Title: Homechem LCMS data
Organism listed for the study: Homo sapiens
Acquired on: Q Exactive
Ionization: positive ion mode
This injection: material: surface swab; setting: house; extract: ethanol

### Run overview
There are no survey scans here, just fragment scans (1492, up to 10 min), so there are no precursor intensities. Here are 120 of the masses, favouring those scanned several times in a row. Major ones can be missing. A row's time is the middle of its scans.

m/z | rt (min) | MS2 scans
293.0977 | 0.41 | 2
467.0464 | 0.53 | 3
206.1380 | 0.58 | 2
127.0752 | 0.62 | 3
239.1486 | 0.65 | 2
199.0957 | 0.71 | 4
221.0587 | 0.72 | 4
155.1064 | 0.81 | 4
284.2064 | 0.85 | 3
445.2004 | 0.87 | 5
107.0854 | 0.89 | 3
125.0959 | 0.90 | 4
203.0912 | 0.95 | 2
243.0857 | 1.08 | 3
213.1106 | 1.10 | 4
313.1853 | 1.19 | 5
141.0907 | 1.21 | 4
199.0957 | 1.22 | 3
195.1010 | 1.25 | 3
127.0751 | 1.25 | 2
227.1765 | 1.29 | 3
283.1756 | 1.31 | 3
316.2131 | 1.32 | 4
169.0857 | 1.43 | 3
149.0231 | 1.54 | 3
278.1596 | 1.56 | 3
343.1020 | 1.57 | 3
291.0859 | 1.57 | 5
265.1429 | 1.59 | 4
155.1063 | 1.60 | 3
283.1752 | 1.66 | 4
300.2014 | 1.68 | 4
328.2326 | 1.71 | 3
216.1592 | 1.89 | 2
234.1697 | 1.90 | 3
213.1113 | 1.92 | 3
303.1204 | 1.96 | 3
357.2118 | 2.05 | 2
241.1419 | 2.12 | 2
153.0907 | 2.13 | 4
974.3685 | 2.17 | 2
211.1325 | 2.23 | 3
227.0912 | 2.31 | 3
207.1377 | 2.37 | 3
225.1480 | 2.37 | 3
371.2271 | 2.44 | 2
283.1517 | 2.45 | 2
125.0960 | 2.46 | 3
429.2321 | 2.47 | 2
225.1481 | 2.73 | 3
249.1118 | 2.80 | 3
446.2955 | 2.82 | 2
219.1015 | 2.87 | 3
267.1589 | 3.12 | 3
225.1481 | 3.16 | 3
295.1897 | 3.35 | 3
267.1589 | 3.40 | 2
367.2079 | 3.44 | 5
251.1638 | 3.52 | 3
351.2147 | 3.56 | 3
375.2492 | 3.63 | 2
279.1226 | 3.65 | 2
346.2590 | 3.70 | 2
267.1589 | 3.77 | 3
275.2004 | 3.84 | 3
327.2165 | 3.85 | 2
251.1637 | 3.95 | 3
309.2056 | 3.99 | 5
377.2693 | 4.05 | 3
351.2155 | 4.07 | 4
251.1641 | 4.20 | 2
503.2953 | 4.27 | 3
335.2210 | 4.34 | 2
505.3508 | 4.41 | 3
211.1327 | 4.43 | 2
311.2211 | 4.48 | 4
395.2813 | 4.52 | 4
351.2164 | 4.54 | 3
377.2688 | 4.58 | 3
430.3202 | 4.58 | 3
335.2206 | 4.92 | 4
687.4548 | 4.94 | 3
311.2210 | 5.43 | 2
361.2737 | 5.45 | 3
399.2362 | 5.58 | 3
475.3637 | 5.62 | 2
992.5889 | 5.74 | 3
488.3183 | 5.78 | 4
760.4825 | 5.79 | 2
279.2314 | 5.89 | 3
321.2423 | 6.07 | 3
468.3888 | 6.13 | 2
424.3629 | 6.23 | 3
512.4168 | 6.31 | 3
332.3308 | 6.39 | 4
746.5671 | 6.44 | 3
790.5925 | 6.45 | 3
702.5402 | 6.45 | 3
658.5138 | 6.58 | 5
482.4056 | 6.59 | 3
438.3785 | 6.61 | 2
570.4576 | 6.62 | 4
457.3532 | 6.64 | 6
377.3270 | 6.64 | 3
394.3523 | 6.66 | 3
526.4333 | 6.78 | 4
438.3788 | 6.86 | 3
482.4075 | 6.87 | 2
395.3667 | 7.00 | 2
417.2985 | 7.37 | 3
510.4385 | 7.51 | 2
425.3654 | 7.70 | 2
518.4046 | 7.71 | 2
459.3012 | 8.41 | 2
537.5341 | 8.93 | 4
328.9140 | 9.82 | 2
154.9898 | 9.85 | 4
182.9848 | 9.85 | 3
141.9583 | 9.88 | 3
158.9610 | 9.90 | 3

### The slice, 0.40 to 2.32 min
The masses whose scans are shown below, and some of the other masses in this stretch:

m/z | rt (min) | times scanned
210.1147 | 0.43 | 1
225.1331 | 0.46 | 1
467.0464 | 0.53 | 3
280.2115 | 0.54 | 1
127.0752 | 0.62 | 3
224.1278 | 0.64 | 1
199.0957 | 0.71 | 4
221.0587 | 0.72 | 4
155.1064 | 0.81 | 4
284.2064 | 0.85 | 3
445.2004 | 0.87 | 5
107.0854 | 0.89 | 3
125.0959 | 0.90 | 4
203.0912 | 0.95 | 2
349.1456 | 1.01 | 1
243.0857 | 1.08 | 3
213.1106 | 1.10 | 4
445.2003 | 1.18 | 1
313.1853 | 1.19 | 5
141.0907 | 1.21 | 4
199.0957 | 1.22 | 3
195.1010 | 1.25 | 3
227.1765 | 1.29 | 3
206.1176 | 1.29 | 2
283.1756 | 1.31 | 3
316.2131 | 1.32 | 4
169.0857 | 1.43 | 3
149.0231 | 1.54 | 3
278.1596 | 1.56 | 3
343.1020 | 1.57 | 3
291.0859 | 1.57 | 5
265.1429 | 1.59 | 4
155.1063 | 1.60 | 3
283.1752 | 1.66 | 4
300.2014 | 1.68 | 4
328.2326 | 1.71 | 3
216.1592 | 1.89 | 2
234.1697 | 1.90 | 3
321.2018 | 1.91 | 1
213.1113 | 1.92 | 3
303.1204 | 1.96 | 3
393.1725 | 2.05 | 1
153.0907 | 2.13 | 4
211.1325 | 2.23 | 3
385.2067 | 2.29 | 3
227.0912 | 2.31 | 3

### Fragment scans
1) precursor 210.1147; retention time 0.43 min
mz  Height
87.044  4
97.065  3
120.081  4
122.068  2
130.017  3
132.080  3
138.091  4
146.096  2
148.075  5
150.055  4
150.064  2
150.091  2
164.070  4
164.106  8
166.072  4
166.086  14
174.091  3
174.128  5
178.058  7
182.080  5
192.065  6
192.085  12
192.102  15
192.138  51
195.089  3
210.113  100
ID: Ion formula C11H16NO3+; adduct and structure open.

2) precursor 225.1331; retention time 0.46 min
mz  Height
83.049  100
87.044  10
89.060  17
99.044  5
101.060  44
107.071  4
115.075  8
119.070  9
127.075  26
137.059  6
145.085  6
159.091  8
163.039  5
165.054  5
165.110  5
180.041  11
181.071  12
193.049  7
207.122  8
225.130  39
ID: C9H21O6+; most likely C9H20O6 as [M+H]+. No structure assigned. Confidence 0.95.
Peaks:
- 207.122: C9H19O5+ loss of H2O
- 181.071: C6H13O6+ loss of C3H8
- 145.085: C7H13O3+
- 137.059: C8H9O2+
- 127.075: C7H11O2+
- 119.070: C5H11O3+
- 115.075: C6H11O2+
- 107.071: C4H11O3+
- 101.060: C5H9O2+
- 99.044: C5H7O2+
- 89.060: C4H9O2+
- 87.044: C4H7O2+
- 83.049: C5H7O+

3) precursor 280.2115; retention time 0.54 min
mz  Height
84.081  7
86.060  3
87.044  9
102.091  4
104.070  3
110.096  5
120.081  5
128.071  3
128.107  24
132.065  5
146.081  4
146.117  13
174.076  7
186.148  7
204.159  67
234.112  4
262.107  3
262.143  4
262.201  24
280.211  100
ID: C13H30NO5+; most likely C13H29NO5 as [M+H]+. No structure assigned. Confidence 0.89.
Peaks:
- 280.211: C13H30NO5+ (precursor)
- 262.201: C13H28NO4+ loss of H2O
- 204.159: C10H22NO3+ loss of C3H8O2
- 186.148: C10H20NO2+
- 146.117: C7H16NO2+
- 146.081: C6H12NO3+
- 132.065: C5H10NO3+
- 128.107: C7H14NO+
- 128.071: C6H10NO2+
- 120.081: C8H10N+
- 110.096: C7H12N+
- 104.070: C4H10NO2+
- 102.091: C5H12NO+
- 87.044: C4H7O2+
- 86.060: C4H8NO+
- 84.081: C5H10N+

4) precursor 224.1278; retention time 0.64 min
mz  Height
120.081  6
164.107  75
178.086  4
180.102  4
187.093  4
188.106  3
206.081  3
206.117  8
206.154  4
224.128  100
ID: Ion formula C12H18NO3+; adduct and structure open. Confidence 0.92.
Peaks:
- 224.128: C12H18NO3+ (precursor)
- 206.117: C12H16NO2+ loss of H2O
- 188.106: C12H14NO+ loss of 2 H2O
- 180.102: C10H14NO2+ loss of C2H4O
- 178.086: C10H12NO2+ loss of C2H6O
- 164.107: C10H14NO+ loss of C2H4O2
- 120.081: C8H10N+

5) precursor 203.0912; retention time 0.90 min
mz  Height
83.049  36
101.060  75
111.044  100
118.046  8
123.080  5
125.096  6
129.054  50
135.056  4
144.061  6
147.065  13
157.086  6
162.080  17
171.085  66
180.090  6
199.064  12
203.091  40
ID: Ion formula C9H15O5+; adduct and structure open. This scan alone may not settle the call. Confidence 0.98.
Peaks:
- 203.091: C9H15O5+ (precursor)
- 157.086: C8H13O3+ loss of CH2O2
- 147.065: C6H11O4+ loss of C3H4O
- 129.054: C6H9O3+ loss of C3H6O2
- 125.096: C8H13O+ loss of CH2O4
- 123.080: C8H11O+ loss of CH4O4
- 111.044: C6H7O2+ loss of C3H8O3
- 101.060: C5H9O2+
- 83.049: C5H7O+
Possible structures (probability):
- 6-(2,3-dihydroxypropoxy)-6-oxohexanoic acid, O=C(O)CCCCC(=O)OCC(O)CO as [M+H-H2O]+: 0.08
- 6-(oxiran-2-ylmethoxy)-6-oxohexanoic acid, O=C(O)CCCCC(=O)OCC1CO1 as [M+H]+: 0.03
- O=C1CCCCC(=O)OCC(O)CO1 as [M+H]+ (in silico): 0.03
- none of these: 0.86

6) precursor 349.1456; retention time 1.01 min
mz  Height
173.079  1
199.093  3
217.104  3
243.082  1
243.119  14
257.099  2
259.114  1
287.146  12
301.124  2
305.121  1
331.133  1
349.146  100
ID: C13H26NaO9+; most likely C13H26O9 as [M+Na]+. No structure assigned. Confidence 0.95.
Peaks:
- 349.146: C13H26NaO9+ (precursor)
- 305.121: C11H22NaO8+ loss of C2H4O
- 287.146: C12H24NaO6+ loss of CH2O3
- 259.114: C10H20NaO6+ loss of C3H6O3
- 257.099: C10H18NaO6+ loss of C3H8O3
- 243.119: C10H20NaO5+
- 243.082: C9H16NaO6+
- 217.104: C8H18NaO5+
- 199.093: C8H16NaO4+
- 173.079: C6H14NaO4+
Possible structures for C13H26O9 [M+Na]+ (probability):
- O=C(O)OCCOCCOCCOCCOCCOCCO: 0.16
- none of these: 0.84

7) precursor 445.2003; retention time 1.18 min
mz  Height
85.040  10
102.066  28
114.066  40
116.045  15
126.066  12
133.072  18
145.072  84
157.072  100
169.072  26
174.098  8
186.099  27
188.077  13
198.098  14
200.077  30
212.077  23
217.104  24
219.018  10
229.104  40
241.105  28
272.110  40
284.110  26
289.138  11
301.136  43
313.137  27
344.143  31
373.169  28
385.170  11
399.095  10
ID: Small ions: 126.066 C5H8N3O+, 114.066 C4H8N3O+, 102.066 C3H8N3O+, 85.040 C3H5N2O+. Candidate ion formulas, none certain: C21H29N6O3S+ 0.16. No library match.

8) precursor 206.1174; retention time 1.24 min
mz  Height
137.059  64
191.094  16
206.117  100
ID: Ion formula C12H16NO2+; adduct and structure open. Confidence 0.97.
Peaks:
- 206.117: C12H16NO2+ (precursor)
- 191.094: C11H13NO2+•
- 137.059: C8H9O2+ loss of C4H7N

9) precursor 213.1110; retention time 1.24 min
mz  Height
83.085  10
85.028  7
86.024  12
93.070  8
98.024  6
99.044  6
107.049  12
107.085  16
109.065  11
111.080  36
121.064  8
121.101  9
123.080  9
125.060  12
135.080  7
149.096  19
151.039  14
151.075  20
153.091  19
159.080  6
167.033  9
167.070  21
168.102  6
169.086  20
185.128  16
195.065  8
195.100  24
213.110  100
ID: Losses from the precursor: H2O to 195.100, C2H6O to 167.070, C2H4O2 to 153.091, CH2O2 + H2O to 149.096. Small ions: 149.096 C10H13O+, 125.060 C7H9O2+, 121.101 C9H13+, 111.080 C7H11O+, 109.065 C7H9O+, 107.085 C8H11+, 107.049 C7H7O+, 99.044 C5H7O2+, 93.070 C7H9+, 85.028 C4H5O2+, 83.085 C6H11+. No confident formula. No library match.

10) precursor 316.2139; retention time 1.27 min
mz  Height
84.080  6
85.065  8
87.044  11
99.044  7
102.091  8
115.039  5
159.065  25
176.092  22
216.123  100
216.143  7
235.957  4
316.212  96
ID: Small ions: 115.039 C5H7O3+, 102.091 C5H12NO+, 87.044 C4H7O2+, 85.065 C5H9O+, 84.080 C5H10N+. No confident formula. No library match.

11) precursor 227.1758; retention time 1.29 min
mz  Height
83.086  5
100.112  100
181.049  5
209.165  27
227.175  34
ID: [M+H]+ of C12H22N2O2; best candidate, uncertain: 1,8-diazacyclotetradecane-2,7-dione, O=C1CCCCC(=O)NCCCCCCN1. Confidence 0.64.
Peaks:
- 227.175: C12H23N2O2+ (precursor)
- 209.165: C12H21N2O+ loss of H2O
- 100.112: C6H14N+
- 83.086: C6H11+
Possible structures for C12H22N2O2 [M+H]+ (probability):
- 1,8-diazacyclotetradecane-2,7-dione, O=C1CCCCC(=O)NCCCCCCN1: 0.64
- none of these: 0.36

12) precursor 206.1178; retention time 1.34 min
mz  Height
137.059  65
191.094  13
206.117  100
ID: Ion formula probably C12H16NO2+. This scan alone may not settle the call. Confidence 0.77.
Peaks:
- 206.117: C12H16NO2+ (precursor)
- 191.094: C11H13NO2+•
- 137.059: C8H9O2+ loss of C4H7N

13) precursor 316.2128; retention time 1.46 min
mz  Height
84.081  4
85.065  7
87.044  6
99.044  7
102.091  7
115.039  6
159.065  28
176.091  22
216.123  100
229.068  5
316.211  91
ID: [M+H]+ of C16H29NO5; best candidate, uncertain: COC(=O)CCC(=O)OCCN1C(C)(C)CC(O)CC1(C)C. Confidence 0.65.
Peaks:
- 316.211: C16H30NO5+ (precursor)
- 216.123: C10H18NO4+
- 176.091: C7H14NO4+
- 159.065: C7H11O4+
- 115.039: C5H7O3+
- 102.091: C5H12NO+
- 99.044: C5H7O2+
- 87.044: C4H7O2+
- 85.065: C5H9O+
- 84.081: C5H10N+
Possible structures for C16H29NO5 [M+H]+ (probability):
- COC(=O)CCC(=O)OCCN1C(C)(C)CC(O)CC1(C)C: 0.65
- C=C(CC(=O)OC)OOCCN1C(C)(C)CC(O)CC1(C)C: 0.06
- COC(=O)CCC(=O)OCCN1C(C)(C)CCC(O)C1(C)C: 0.03
- none of these: 0.26

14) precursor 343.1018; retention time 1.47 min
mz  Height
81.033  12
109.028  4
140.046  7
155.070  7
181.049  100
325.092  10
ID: [M+H-H2O]+ of C15H20O10; a weak lead is COc1cc(C(=O)OCC2OC(O)C(O)C(O)C2O)cc(OC)c1O or something close to it. Confidence 0.59.
Peaks:
- 325.092: C15H17O8+ loss of H2O
- 181.049: C9H9O4+
- 155.070: C8H11O3+
- 109.028: C6H5O2+
- 81.033: C5H5O+

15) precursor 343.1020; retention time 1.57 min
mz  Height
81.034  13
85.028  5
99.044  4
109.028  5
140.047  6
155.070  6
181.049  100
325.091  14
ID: [M+H-H2O]+ of C15H20O10; a weak lead is COc1cc(C(=O)OCC2OC(O)C(O)C(O)C2O)cc(OC)c1O or something close to it. Confidence 0.59. Likely class: Tannins.
Peaks:
- 325.091: C15H17O8+ loss of H2O
- 181.049: C9H9O4+
- 155.070: C8H11O3+
- 109.028: C6H5O2+
- 99.044: C5H7O2+
- 85.028: C4H5O2+
- 81.034: C5H5O+

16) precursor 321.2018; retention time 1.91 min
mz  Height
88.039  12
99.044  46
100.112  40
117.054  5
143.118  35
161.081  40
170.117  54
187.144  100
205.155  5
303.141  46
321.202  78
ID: C14H29N2O6+; most likely C14H28N2O6 as [M+H]+. No structure assigned. Confidence 0.95.
Peaks:
- 321.202: C14H29N2O6+ (precursor)
- 205.155: C9H21N2O3+
- 187.144: C9H19N2O2+
- 170.117: C9H16NO2+
- 161.081: C7H13O4+
- 143.118: C7H15N2O+
- 117.054: C5H9O3+
- 100.112: C6H14N+
- 99.044: C5H7O2+
- 88.039: C3H6NO2+

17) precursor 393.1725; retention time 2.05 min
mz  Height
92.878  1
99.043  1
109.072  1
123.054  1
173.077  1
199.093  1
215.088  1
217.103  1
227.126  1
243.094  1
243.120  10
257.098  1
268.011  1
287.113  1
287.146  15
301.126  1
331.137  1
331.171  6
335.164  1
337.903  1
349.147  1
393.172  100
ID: C15H30NaO10+; most likely C15H30O10 as [M+Na]+. No structure assigned. Confidence 0.97.
Peaks:
- 393.172: C15H30NaO10+ (precursor)
- 349.147: C13H26NaO9+ loss of C2H4O
- 331.171: C14H28NaO7+ loss of CH2O3
- 287.146: C12H24NaO6+
- 287.113: C13H19O7+
- 257.098: C10H18NaO6+
- 243.120: C10H20NaO5+
- 227.126: C10H20NaO4+
- 217.103: C8H18NaO5+
- 215.088: C8H16NaO5+
- 199.093: C8H16NaO4+
- 99.043: C5H7O2+
Possible structures for C15H30O10 [M+Na]+ (probability):
- O=C(O)OCCOCCOCCOCCOCCOCCOCCO: 0.11
- O=C(O)C(O)COCCOCCOCCOCCOCCOCCO (in silico): 0.07
- none of these: 0.82

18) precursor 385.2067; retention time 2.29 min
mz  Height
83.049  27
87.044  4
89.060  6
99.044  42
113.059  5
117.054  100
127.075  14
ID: Ion formula probably C16H33O10+. Confidence 0.52.
Peaks:
- 127.075: C7H11O2+
- 117.054: C5H9O3+
- 113.059: C6H9O2+
- 99.044: C5H7O2+
- 89.060: C4H9O2+
- 87.044: C4H7O2+
- 83.049: C5H7O+

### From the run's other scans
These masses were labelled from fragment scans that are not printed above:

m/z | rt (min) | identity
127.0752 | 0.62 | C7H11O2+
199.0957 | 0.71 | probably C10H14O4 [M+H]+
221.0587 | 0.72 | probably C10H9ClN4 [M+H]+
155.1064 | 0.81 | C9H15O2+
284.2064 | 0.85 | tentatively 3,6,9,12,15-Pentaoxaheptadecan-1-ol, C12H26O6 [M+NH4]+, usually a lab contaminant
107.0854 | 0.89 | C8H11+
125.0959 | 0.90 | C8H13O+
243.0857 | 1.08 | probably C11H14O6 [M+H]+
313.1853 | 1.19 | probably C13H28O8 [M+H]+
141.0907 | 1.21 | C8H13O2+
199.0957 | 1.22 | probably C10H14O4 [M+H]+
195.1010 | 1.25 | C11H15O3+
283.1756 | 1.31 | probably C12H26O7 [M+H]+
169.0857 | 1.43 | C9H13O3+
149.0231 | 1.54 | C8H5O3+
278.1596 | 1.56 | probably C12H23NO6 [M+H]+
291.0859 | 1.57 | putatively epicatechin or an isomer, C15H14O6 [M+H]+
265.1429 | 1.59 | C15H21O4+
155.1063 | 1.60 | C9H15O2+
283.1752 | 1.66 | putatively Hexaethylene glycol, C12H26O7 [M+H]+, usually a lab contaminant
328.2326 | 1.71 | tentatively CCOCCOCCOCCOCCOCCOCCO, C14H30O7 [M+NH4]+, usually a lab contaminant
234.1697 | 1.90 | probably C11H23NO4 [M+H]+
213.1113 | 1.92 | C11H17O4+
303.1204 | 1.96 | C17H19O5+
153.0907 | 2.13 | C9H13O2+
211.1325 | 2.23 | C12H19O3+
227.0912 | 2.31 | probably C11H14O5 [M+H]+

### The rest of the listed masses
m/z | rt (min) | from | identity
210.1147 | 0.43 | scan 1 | probably C11H16NO3+
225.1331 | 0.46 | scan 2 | probably C9H20O6 [M+H]+
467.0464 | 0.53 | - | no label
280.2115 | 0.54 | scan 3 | probably C13H29NO5 [M+H]+
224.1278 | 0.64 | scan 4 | C12H18NO3+
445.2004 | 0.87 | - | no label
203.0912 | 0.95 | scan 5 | probably C9H15O5+
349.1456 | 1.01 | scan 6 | probably C13H26O9 [M+Na]+
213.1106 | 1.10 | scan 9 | no label
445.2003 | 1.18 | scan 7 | no label
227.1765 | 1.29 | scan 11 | tentatively 1,8-diazacyclotetradecane-2,7-dione, C12H22N2O2 [M+H]+, usually a lab contaminant
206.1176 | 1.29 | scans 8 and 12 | C12H16NO2+
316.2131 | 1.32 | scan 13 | tentatively COC(=O)CCC(=O)OCCN1C(C)(C)CC(O)CC1(C)C, C16H29NO5 [M+H]+, usually a lab contaminant
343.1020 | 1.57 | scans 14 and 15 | tentatively COc1cc(C(=O)OCC2OC(O)C(O)C(O)C2O)cc(OC)c1O or an isomer, C15H20O10 [M+H-H2O]+
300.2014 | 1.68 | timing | probably [M+NH4]+ of the molecule that gives 283.1752 (putatively Hexaethylene glycol), usually a lab contaminant
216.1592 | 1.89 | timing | probably [M+H-H2O]+ of the molecule that gives 234.1697 (C11H23NO4)
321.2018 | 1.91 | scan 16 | probably C14H28N2O6 [M+H]+
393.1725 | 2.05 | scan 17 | probably C15H30O10 [M+Na]+
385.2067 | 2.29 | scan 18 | tentatively C16H33O10+

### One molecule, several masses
- At 1.66 min, 2 masses probably come from one molecule, putatively Hexaethylene glycol (C12H26O7), usually a lab contaminant: 283.1752 [M+H]+ and 300.2014 [M+NH4]+.
- At 1.90 min, 2 masses probably come from one molecule, C11H23NO4: 234.1697 [M+H]+ and 216.1592 [M+H-H2O]+.